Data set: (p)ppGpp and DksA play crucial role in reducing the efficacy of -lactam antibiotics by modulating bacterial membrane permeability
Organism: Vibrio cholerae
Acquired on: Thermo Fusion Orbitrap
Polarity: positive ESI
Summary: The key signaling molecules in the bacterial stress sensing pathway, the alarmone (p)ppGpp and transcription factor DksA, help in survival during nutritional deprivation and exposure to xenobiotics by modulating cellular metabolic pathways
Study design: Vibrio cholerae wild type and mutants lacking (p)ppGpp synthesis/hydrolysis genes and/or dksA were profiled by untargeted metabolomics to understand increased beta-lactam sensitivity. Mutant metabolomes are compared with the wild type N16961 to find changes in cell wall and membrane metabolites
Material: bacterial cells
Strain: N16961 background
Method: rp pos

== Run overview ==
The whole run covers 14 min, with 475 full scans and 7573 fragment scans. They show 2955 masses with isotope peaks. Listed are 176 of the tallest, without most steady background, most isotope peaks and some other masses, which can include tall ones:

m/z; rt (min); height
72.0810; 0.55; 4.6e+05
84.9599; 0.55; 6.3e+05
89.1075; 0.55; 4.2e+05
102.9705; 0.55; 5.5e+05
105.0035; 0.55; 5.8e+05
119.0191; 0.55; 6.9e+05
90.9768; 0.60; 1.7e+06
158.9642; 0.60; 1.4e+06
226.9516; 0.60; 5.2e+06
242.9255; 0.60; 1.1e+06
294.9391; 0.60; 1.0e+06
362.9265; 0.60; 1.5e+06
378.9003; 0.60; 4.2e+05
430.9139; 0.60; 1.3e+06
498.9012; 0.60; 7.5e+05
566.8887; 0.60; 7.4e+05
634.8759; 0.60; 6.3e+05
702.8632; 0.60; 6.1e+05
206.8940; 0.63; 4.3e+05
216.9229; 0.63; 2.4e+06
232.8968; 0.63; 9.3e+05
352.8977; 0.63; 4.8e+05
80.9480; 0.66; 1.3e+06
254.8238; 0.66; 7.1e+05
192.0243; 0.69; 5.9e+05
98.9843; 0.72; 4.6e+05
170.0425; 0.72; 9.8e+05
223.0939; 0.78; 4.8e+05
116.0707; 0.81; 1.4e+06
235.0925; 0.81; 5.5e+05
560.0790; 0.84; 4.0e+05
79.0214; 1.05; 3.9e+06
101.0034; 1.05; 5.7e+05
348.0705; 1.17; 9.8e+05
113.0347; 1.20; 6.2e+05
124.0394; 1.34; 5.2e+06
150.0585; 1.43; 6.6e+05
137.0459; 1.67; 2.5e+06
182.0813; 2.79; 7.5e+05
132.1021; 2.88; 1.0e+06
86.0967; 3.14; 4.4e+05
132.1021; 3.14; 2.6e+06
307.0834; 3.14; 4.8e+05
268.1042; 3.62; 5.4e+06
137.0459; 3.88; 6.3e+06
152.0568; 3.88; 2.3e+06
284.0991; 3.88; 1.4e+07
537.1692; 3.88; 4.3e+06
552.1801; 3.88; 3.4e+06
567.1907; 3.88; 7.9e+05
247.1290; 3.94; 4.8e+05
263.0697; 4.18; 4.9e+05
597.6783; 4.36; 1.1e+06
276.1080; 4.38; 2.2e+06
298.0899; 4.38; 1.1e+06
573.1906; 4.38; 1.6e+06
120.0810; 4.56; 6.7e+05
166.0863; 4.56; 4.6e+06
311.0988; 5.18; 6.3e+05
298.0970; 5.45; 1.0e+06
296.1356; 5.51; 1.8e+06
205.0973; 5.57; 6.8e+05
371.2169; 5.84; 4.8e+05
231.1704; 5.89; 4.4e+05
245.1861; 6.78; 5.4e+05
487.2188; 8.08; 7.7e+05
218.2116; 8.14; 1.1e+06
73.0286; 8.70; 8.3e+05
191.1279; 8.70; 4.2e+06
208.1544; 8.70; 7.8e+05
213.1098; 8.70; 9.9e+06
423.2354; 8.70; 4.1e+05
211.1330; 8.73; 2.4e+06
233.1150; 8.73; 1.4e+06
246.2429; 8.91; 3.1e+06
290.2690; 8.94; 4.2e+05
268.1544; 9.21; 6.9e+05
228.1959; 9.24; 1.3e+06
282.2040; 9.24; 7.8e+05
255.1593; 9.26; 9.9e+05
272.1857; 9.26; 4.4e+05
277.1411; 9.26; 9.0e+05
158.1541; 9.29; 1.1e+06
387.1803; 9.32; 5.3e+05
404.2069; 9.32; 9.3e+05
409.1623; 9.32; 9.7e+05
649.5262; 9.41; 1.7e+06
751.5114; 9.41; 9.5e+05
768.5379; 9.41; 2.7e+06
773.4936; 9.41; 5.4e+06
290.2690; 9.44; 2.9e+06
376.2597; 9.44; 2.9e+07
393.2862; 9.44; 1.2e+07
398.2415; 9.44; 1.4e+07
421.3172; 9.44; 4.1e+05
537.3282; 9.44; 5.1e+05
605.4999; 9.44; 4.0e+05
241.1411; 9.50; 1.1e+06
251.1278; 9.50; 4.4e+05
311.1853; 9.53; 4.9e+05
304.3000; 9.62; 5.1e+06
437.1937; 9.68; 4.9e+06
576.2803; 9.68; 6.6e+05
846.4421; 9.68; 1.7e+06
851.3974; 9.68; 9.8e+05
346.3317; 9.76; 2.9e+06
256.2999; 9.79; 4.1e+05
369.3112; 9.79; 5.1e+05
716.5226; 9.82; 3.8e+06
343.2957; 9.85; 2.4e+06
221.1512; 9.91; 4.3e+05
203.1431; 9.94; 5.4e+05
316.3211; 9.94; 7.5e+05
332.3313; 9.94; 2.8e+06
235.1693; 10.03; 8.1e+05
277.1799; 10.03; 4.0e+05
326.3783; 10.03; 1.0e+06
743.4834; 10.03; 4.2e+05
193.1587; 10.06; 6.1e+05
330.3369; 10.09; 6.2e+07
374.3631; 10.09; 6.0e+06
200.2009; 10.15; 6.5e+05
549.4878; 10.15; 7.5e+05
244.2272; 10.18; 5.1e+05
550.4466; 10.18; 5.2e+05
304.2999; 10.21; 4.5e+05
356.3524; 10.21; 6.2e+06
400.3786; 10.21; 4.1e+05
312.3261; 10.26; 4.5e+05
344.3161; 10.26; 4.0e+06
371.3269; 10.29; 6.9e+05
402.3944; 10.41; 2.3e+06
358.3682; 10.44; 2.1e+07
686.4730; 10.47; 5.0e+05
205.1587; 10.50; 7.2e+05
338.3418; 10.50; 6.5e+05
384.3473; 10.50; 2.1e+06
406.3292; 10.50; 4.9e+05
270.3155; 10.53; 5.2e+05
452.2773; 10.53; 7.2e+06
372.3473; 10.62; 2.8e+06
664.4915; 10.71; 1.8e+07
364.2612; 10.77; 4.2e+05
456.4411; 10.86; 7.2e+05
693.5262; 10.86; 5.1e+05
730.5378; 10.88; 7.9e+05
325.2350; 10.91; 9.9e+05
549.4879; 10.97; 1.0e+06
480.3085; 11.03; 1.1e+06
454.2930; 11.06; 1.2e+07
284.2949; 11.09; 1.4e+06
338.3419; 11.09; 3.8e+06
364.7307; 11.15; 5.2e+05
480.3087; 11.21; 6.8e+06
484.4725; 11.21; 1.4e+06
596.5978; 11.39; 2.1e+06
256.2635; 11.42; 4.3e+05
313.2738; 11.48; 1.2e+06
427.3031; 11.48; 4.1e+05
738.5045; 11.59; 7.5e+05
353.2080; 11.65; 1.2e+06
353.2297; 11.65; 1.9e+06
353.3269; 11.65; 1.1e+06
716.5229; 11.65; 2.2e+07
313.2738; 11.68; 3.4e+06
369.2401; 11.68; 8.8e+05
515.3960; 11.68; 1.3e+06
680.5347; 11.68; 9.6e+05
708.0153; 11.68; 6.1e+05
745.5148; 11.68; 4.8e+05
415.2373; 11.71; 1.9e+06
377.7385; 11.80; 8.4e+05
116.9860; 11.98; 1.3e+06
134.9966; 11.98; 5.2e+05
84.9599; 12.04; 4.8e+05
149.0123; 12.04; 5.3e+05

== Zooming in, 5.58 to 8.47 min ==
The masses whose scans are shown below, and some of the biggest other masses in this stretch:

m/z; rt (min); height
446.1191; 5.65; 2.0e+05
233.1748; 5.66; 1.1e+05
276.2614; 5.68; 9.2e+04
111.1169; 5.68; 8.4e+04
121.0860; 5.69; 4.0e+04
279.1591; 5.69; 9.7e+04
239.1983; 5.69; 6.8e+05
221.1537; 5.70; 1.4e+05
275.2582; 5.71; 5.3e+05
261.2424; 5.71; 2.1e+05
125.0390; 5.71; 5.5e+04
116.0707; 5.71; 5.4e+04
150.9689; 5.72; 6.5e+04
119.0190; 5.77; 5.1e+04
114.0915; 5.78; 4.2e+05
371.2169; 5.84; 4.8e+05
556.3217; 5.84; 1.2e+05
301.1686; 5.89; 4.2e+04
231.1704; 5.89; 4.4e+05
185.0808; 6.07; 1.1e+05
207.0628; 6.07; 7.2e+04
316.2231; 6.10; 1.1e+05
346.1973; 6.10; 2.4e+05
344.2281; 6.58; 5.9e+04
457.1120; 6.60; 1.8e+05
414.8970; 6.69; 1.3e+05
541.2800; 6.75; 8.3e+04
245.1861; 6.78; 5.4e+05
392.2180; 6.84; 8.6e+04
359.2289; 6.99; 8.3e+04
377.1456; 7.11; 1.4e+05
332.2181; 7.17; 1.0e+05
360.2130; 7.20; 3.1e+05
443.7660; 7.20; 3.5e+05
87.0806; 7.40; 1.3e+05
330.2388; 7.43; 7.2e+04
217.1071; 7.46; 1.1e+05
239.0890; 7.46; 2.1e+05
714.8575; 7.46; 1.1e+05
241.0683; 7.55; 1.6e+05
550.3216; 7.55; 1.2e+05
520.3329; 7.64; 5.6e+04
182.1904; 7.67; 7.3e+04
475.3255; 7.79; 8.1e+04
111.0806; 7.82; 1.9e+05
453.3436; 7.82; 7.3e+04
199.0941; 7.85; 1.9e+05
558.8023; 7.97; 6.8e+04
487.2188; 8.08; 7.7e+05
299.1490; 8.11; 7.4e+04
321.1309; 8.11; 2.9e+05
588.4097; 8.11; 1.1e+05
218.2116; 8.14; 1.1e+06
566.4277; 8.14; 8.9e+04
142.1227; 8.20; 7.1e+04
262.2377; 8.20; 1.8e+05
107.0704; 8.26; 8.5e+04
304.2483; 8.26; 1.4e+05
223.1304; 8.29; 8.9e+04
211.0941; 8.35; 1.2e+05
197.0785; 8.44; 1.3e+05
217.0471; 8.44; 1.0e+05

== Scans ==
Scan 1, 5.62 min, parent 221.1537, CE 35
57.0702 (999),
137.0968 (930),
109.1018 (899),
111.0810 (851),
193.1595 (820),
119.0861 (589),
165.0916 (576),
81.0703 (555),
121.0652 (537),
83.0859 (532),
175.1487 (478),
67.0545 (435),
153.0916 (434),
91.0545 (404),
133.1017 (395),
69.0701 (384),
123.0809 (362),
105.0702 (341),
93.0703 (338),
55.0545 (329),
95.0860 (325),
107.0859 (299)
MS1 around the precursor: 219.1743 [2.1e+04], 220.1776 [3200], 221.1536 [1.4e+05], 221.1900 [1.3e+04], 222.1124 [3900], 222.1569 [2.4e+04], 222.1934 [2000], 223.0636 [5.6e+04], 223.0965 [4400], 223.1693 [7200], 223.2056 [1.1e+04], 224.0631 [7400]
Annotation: Composition C14H21O2+; not identified further. Confidence 1.00.
Fragment ions:
  m/z 55.0545 C4H7+
  m/z 57.0702 C4H9+
  m/z 67.0545 C5H7+
  m/z 69.0701 C5H9+
  m/z 81.0703 C6H9+
  m/z 83.0859 C6H11+
  m/z 91.0545 C7H7+
  m/z 93.0703 C7H9+
  m/z 95.0860 C7H11+
  m/z 105.0702 C8H9+
  m/z 107.0859 C8H11+
  m/z 109.1018 C8H13+
  m/z 111.0810 C7H11O+
  m/z 119.0861 C9H11+
  m/z 121.0652 C8H9O+
  m/z 123.0809 C8H11O+ (loss of C6H10O)
  m/z 133.1017 C10H13+ (loss of C4H8O2)
  m/z 137.0968 C9H13O+ (loss of C5H8O)
  m/z 153.0916 C9H13O2+ (loss of C5H8)
  m/z 165.0916 C10H13O2+ (loss of C4H8)
  m/z 175.1487 C13H19+ (loss of CH2O2)
  m/z 193.1595 C13H21O+ (loss of CO)

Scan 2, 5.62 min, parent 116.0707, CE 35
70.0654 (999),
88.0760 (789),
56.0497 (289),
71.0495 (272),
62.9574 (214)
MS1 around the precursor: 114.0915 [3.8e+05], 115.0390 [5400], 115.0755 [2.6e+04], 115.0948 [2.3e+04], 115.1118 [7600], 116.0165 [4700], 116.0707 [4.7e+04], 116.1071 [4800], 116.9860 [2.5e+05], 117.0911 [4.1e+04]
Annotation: Composition C5H10NO2+; not identified further. Confidence 0.99.
Fragment ions:
  m/z 56.0497 C3H6N+ (loss of C2H4O2)
  m/z 70.0654 C4H8N+ (loss of CH2O2)
  m/z 71.0495 C4H7O+ (loss of CH3NO)
  m/z 88.0760 C4H10NO+ (loss of CO)

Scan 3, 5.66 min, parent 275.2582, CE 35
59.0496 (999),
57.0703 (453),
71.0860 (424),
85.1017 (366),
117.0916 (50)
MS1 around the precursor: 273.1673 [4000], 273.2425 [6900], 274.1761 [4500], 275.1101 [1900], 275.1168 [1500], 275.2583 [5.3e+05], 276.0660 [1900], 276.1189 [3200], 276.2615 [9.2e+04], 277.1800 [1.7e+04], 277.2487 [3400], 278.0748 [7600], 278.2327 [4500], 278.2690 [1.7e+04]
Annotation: Likely formula C16H34O3 ([M+H]+, ion C16H35O3+). Confidence 0.99.
Fragment ions:
  m/z 57.0703 C4H9+
  m/z 59.0496 C3H7O+
  m/z 71.0860 C5H11+
  m/z 85.1017 C6H13+
  m/z 117.0916 C6H13O2+
Candidates for C16H34O3 [M+H]+, with the chance of each:
  1-(1-decoxypropan-2-yloxy)propan-2-ol, CCCCCCCCCCOCC(C)OCC(C)O: 11%
  CC(C)CCCC(C)CCOCC(C)OCC(C)O (in silico): 8%
  none of these: 81%

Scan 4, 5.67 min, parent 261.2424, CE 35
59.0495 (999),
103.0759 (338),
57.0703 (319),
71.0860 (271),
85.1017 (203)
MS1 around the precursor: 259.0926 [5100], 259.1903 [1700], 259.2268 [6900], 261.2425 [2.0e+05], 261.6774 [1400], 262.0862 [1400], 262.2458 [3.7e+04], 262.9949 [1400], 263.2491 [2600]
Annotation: Likely formula C15H32O3 ([M+H]+, ion C15H33O3+). Confidence 0.97.
Fragment ions:
  m/z 57.0703 C4H9+
  m/z 59.0495 C3H7O+
  m/z 71.0860 C5H11+
  m/z 85.1017 C6H13+
  m/z 103.0759 C5H11O2+
Candidates for C15H32O3 [M+H]+, with the chance of each:
  1-[2-(2-methoxyethoxy)ethoxy]decane, CCCCCCCCCCOCCOCCOC: 45%
  none of these: 55%

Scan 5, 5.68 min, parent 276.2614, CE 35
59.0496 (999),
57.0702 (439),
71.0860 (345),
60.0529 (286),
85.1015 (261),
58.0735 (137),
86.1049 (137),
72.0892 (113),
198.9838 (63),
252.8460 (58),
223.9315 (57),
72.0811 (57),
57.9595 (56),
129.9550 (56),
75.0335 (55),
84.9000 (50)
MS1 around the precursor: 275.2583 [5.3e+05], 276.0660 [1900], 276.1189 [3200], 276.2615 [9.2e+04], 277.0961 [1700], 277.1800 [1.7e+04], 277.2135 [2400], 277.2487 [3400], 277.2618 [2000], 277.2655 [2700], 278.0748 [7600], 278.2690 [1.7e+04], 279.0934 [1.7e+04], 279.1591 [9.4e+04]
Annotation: Likely formula C16H34O3 ([M+H]+, ion C16H35O3+). The selected precursor is its M+1 isotope peak. Confidence 0.92.

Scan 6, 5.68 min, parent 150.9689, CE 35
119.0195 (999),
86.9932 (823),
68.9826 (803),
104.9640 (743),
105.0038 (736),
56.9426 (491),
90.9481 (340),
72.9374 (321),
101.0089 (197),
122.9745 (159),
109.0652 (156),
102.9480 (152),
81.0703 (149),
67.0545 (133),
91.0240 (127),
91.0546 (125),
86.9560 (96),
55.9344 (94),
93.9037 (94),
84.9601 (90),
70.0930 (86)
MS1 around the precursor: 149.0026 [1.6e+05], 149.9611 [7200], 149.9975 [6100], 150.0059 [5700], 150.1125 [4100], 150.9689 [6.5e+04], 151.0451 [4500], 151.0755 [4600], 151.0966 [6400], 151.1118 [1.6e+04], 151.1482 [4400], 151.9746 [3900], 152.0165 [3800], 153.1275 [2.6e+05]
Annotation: Probably not a sample metabolite as such: iron adduct ion, FeC2H7O4+. Confidence 0.97.

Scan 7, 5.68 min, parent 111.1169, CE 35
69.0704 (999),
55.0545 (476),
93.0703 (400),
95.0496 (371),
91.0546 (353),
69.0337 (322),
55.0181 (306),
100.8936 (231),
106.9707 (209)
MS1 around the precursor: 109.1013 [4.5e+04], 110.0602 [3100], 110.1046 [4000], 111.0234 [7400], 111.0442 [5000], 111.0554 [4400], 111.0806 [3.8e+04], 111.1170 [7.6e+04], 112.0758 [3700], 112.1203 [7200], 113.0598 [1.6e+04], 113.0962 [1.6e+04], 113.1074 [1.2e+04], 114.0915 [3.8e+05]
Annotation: Composition C8H15+; not identified further.

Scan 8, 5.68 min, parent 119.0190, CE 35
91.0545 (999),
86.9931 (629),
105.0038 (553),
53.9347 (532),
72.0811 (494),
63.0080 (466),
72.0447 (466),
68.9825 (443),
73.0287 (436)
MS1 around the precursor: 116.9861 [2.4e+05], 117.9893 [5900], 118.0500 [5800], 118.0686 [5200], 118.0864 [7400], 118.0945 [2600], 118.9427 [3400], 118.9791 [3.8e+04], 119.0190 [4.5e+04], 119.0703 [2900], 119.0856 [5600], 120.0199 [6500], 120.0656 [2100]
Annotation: Probably not a sample metabolite as such: magnesium adduct ion, MgC2H7O4+. This scan alone may not settle the call. Confidence 0.73. The spectrum may be mixed.

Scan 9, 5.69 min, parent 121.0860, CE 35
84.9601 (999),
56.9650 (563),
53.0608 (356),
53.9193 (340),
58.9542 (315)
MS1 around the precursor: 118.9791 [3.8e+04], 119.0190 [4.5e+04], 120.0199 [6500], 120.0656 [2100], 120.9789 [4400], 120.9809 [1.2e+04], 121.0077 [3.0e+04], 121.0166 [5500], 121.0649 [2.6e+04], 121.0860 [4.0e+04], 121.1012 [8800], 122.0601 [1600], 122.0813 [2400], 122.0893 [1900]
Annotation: Likely formula C5H12O3 ([M+H]+, ion C5H13O3+). Much of the strong signal is not assigned to this ion. The spectrum may be mixed.

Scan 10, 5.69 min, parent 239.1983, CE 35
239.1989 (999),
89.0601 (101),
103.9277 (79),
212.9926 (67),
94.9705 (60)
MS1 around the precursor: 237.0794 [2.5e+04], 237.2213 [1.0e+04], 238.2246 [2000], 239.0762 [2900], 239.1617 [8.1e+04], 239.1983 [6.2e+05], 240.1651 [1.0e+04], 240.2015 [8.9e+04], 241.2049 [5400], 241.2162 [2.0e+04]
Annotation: Composition C13H28NaO2+; not identified further. Another ion of the same compound would help confirm this.

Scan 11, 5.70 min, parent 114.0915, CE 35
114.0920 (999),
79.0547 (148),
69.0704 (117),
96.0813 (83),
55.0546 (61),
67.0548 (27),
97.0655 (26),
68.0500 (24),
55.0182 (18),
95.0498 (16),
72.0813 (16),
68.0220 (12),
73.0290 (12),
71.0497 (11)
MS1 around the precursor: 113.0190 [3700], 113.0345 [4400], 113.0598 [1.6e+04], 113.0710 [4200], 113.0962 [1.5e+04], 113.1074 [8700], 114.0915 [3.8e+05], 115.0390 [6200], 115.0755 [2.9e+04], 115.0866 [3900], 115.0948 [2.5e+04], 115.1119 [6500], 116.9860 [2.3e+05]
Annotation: Composition C6H12NO+; not identified further. Confidence 1.00.
Fragment ions:
  m/z 55.0182 C3H3O+ (loss of C3H9N)
  m/z 55.0546 C4H7+ (loss of C2H5NO)
  m/z 67.0548 C5H7+ (loss of CH5NO)
  m/z 68.0500 C4H6N+ (loss of C2H6O)
  m/z 69.0704 C5H9+ (loss of CH3NO)
  m/z 71.0497 C4H7O+ (loss of C2H5N)
  m/z 72.0813 C4H10N+ (loss of C2H2O)
  m/z 79.0547 C6H7+ (loss of H2O + NH3)
  m/z 96.0813 C6H10N+ (loss of H2O)
  m/z 97.0655 C6H9O+ (loss of NH3)
  m/z 114.0920 C6H12NO+ (precursor)

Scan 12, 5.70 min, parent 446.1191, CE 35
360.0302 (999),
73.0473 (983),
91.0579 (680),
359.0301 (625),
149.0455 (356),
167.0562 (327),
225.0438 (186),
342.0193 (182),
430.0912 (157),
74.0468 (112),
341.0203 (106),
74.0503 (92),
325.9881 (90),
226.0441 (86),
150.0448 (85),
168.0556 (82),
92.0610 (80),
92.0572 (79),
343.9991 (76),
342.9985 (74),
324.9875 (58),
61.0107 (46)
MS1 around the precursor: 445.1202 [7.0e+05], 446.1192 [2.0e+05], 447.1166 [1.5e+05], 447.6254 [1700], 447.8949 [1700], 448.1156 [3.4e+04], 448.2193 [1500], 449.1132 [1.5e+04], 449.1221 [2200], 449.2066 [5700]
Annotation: Reads as siloxane background ion. Confidence 0.95.

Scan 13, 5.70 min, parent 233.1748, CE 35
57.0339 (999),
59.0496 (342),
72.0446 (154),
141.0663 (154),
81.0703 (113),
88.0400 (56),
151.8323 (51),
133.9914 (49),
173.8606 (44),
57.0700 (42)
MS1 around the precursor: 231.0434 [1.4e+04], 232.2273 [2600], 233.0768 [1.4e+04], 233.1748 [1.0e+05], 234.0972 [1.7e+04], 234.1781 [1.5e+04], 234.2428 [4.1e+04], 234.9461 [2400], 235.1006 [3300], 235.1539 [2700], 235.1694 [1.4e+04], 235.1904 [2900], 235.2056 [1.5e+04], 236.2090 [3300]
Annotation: Composition C12H25O4+; not identified further. Confidence 0.92.
Fragment ions:
  m/z 57.0339 C3H5O+
  m/z 57.0700 C4H9+
  m/z 59.0496 C3H7O+
  m/z 81.0703 C6H9+

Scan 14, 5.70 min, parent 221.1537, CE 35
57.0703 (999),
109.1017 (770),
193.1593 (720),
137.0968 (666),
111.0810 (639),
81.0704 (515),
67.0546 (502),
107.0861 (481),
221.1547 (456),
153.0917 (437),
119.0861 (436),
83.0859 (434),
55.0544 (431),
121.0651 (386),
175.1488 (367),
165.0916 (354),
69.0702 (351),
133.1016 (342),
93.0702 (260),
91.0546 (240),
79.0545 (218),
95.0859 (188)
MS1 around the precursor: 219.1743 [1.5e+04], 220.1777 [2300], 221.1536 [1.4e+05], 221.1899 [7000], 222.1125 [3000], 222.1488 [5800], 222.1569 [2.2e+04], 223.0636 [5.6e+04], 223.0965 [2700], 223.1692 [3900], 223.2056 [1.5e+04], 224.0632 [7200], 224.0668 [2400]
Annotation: Composition C14H21O2+; not identified further. Confidence 1.00.
Fragment ions:
  m/z 55.0544 C4H7+
  m/z 57.0703 C4H9+
  m/z 67.0546 C5H7+
  m/z 69.0702 C5H9+
  m/z 79.0545 C6H7+
  m/z 81.0704 C6H9+
  m/z 83.0859 C6H11+
  m/z 91.0546 C7H7+
  m/z 93.0702 C7H9+
  m/z 95.0859 C7H11+
  m/z 107.0861 C8H11+
  m/z 109.1017 C8H13+
  m/z 111.0810 C7H11O+
  m/z 119.0861 C9H11+
  m/z 121.0651 C8H9O+
  m/z 133.1016 C10H13+ (loss of C4H8O2)
  m/z 137.0968 C9H13O+ (loss of C5H8O)
  m/z 153.0917 C9H13O2+ (loss of C5H8)
  m/z 165.0916 C10H13O2+ (loss of C4H8)
  m/z 175.1488 C13H19+ (loss of CH2O2)
  m/z 193.1593 C13H21O+ (loss of CO)
  m/z 221.1547 C14H21O2+ (precursor)

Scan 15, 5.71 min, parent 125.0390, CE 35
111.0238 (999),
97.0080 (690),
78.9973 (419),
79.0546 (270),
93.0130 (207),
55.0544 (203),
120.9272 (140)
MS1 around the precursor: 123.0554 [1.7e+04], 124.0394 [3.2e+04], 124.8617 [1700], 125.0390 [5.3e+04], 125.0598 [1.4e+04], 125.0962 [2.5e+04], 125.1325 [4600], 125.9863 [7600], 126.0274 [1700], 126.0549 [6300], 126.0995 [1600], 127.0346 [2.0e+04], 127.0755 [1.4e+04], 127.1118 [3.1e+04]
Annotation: Probably not a sample metabolite as such: aluminium adduct ion, AlC2H10O4+. This scan alone may not settle the call. Confidence 0.84.

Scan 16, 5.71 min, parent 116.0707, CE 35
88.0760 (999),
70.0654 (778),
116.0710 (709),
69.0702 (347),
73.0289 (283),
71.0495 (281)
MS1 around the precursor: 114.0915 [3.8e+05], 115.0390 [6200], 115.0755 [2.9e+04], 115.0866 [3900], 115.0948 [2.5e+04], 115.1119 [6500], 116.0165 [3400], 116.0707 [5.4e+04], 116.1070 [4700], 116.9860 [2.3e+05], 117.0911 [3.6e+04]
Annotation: Composition C5H10NO2+; not identified further. Confidence 1.00.
Fragment ions:
  m/z 70.0654 C4H8N+ (loss of CH2O2)
  m/z 71.0495 C4H7O+ (loss of CH3NO)
  m/z 73.0289 C3H5O2+ (loss of C2H5N)
  m/z 88.0760 C4H10NO+ (loss of CO)
  m/z 116.0710 C5H10NO2+ (precursor)

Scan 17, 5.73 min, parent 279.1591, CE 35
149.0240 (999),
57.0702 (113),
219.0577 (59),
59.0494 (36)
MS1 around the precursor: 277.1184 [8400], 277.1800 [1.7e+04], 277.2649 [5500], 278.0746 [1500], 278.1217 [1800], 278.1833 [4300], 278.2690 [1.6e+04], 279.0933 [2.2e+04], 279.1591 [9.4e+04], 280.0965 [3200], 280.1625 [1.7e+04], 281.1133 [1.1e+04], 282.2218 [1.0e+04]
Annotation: [M+H]+ of C16H22O4; probably Dibutyl phthalate, CCCCOC(=O)c1ccccc1C(=O)OCCCC or a near isomer. Confidence 0.82. Class: Benzene and substituted derivatives.
Fragment ions:
  m/z 57.0702 C4H9+
  m/z 149.0240 C8H5O3+

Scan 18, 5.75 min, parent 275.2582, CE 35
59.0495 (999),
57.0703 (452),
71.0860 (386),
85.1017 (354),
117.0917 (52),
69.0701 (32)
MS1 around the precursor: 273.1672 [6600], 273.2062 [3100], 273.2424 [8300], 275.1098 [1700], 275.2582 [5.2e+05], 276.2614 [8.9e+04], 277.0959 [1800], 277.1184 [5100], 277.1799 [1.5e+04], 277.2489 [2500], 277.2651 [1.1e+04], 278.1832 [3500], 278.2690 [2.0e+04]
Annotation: Likely formula C16H34O3 ([M+H]+, ion C16H35O3+). Confidence 0.99.
Fragment ions:
  m/z 57.0703 C4H9+
  m/z 59.0495 C3H7O+
  m/z 71.0860 C5H11+
  m/z 85.1017 C6H13+
  m/z 117.0917 C6H13O2+
Candidates for C16H34O3 [M+H]+, with the chance of each:
  1-(1-decoxypropan-2-yloxy)propan-2-ol, CCCCCCCCCCOCC(C)OCC(C)O: 11%
  CC(C)CCCC(C)CCOCC(C)OCC(C)O (in silico): 8%
  none of these: 81%

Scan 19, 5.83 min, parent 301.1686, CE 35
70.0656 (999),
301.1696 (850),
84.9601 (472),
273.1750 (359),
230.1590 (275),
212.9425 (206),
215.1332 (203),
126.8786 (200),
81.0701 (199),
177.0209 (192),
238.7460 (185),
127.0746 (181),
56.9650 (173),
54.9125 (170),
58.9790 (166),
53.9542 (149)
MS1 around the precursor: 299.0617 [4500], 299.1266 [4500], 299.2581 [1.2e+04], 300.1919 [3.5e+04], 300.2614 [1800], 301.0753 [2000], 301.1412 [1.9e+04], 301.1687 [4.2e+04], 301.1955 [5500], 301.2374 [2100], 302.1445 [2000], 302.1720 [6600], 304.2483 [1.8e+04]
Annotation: Precursor loses CO to 273.1750. By mass alone: 81.0701 C6H9+, 70.0656 C4H8N+. Possible markers: 70.0656 (proline immonium).

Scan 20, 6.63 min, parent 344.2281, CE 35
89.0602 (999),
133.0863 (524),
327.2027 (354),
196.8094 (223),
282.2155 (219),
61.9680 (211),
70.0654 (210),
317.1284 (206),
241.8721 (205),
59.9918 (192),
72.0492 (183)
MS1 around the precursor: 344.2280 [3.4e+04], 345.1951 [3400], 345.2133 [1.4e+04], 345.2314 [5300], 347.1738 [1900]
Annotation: Composition C14H34NO8+; not identified further. Confidence 0.92. Class: Organooxygen compounds.
Fragment ions:
  m/z 89.0602 C4H9O2+
  m/z 133.0863 C6H13O3+
  m/z 327.2027 C14H31O8+ (loss of NH3)

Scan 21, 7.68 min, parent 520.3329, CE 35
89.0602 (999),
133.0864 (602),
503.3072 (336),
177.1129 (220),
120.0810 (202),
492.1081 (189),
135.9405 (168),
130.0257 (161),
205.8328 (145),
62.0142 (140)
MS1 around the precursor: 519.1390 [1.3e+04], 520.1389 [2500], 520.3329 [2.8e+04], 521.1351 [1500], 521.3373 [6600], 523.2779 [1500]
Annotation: Composition C22H50NO12+; not identified further. Confidence 0.98. Class: Organooxygen compounds.
Fragment ions:
  m/z 89.0602 C4H9O2+
  m/z 133.0864 C6H13O3+
  m/z 177.1129 C8H17O4+
  m/z 503.3072 C22H47O12+ (loss of NH3)

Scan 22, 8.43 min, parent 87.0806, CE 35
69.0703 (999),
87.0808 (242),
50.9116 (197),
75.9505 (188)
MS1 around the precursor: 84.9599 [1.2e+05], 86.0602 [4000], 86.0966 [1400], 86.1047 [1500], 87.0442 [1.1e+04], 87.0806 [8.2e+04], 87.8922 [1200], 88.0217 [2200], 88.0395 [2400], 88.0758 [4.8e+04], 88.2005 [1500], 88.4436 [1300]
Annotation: Likely formula C5H10O ([M+H]+, ion C5H11O+). Confidence 0.71.
Fragment ions:
  m/z 69.0703 C5H9+ (loss of H2O)
  m/z 87.0808 C5H11O+ (precursor)
Candidates for C5H10O [M+H]+, with the chance of each:
  Cyclopentanol, OC1CCCC1: 33%
  2-methyl-3-buten-2-ol, C=CC(C)(C)O: 6%
  3-Methyl-3-buten-2-ol, (R)-, C=C(C)C(C)O: 3%
  none of these: 58%

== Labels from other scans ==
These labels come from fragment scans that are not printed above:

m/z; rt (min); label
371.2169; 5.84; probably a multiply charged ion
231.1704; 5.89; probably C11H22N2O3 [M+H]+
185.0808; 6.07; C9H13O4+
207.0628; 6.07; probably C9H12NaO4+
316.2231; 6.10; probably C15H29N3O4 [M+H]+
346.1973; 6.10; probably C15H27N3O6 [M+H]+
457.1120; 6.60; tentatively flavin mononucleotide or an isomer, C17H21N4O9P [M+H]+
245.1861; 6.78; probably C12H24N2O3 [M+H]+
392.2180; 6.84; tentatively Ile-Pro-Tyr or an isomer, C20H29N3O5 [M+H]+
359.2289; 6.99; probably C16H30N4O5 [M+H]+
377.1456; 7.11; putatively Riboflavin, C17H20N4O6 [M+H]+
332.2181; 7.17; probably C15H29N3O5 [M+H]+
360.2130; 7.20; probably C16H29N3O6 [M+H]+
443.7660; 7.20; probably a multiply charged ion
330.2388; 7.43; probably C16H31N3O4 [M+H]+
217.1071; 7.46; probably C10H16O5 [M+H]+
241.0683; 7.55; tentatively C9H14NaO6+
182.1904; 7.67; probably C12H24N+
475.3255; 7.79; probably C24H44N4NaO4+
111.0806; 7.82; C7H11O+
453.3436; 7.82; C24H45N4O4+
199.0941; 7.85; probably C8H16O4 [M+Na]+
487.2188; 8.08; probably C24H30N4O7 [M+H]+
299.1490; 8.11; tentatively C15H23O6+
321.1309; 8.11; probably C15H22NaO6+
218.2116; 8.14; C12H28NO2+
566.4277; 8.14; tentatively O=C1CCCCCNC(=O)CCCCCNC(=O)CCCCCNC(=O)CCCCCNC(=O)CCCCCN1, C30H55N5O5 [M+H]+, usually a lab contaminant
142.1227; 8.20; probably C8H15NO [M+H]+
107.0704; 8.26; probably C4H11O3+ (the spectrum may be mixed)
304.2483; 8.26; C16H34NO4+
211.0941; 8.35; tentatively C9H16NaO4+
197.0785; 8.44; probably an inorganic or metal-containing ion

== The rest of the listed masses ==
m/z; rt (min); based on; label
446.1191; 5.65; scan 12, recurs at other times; probably a siloxane background ion (perhaps background, or a peak's tail)
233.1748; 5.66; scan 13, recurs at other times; C12H25O4+ (perhaps background, or a peak's tail)
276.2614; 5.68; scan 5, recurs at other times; perhaps an isotope peak of C16H35O3+ (perhaps background, or a peak's tail)
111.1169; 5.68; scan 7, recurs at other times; probably C8H15+ (perhaps background, or a peak's tail)
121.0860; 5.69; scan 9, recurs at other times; probably C5H12O3 [M+H]+ (the spectrum may be mixed) (perhaps background, or a peak's tail)
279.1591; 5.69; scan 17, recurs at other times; likely Dibutyl phthalate or an isomer, C16H22O4 [M+H]+, usually a lab contaminant (perhaps background, or a peak's tail)
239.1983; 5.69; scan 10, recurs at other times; probably C13H28NaO2+ (perhaps background, or a peak's tail)
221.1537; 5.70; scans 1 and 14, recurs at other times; C14H21O2+ (perhaps background, or a peak's tail)
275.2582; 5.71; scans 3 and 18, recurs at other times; probably C16H34O3 [M+H]+ (perhaps background, or a peak's tail)
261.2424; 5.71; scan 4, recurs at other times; probably C15H32O3 [M+H]+ (perhaps background, or a peak's tail)
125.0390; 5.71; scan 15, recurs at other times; probably an aluminium adduct ion (perhaps background, or a peak's tail)
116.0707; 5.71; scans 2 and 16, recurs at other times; C5H10NO2+ (perhaps background, or a peak's tail)
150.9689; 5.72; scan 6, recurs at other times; probably an iron adduct ion (perhaps background, or a peak's tail)
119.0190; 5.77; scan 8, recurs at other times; probably a magnesium adduct ion (perhaps background, or a peak's tail)
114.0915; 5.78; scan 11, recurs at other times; C6H12NO+ (perhaps background, or a peak's tail)
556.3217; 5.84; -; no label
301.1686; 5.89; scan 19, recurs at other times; no label (perhaps background, or a peak's tail)
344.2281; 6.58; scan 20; C14H34NO8+, in a PEG-type series, so probably a contaminant
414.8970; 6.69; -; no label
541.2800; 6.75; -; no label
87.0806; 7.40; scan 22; probably C5H10O [M+H]+
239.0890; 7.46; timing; probably [M+Na]+ of the molecule that gives 217.1071 (C10H16O5)
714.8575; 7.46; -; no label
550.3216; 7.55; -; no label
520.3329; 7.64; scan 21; C22H50NO12+, in a PEG-type series, so probably a contaminant
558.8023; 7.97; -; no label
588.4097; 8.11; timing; probably [M+Na]+ of the molecule that gives 566.4277 (C30H55N5O5), usually a lab contaminant
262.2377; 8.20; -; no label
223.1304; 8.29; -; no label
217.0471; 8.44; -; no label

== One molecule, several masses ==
- At 7.46 min, 2 masses probably come from one molecule, C10H16O5: 217.1071 [M+H]+ and 239.0890 [M+Na]+.
- At 8.14 min, 2 masses probably come from one molecule, tentatively O=C1CCCCCNC(=O)CCCCCNC(=O)CCCCCNC(=O)CCCCCNC(=O)CCCCCN1 (C30H55N5O5), usually a lab contaminant: 566.4277 [M+H]+ and 588.4097 [M+Na]+.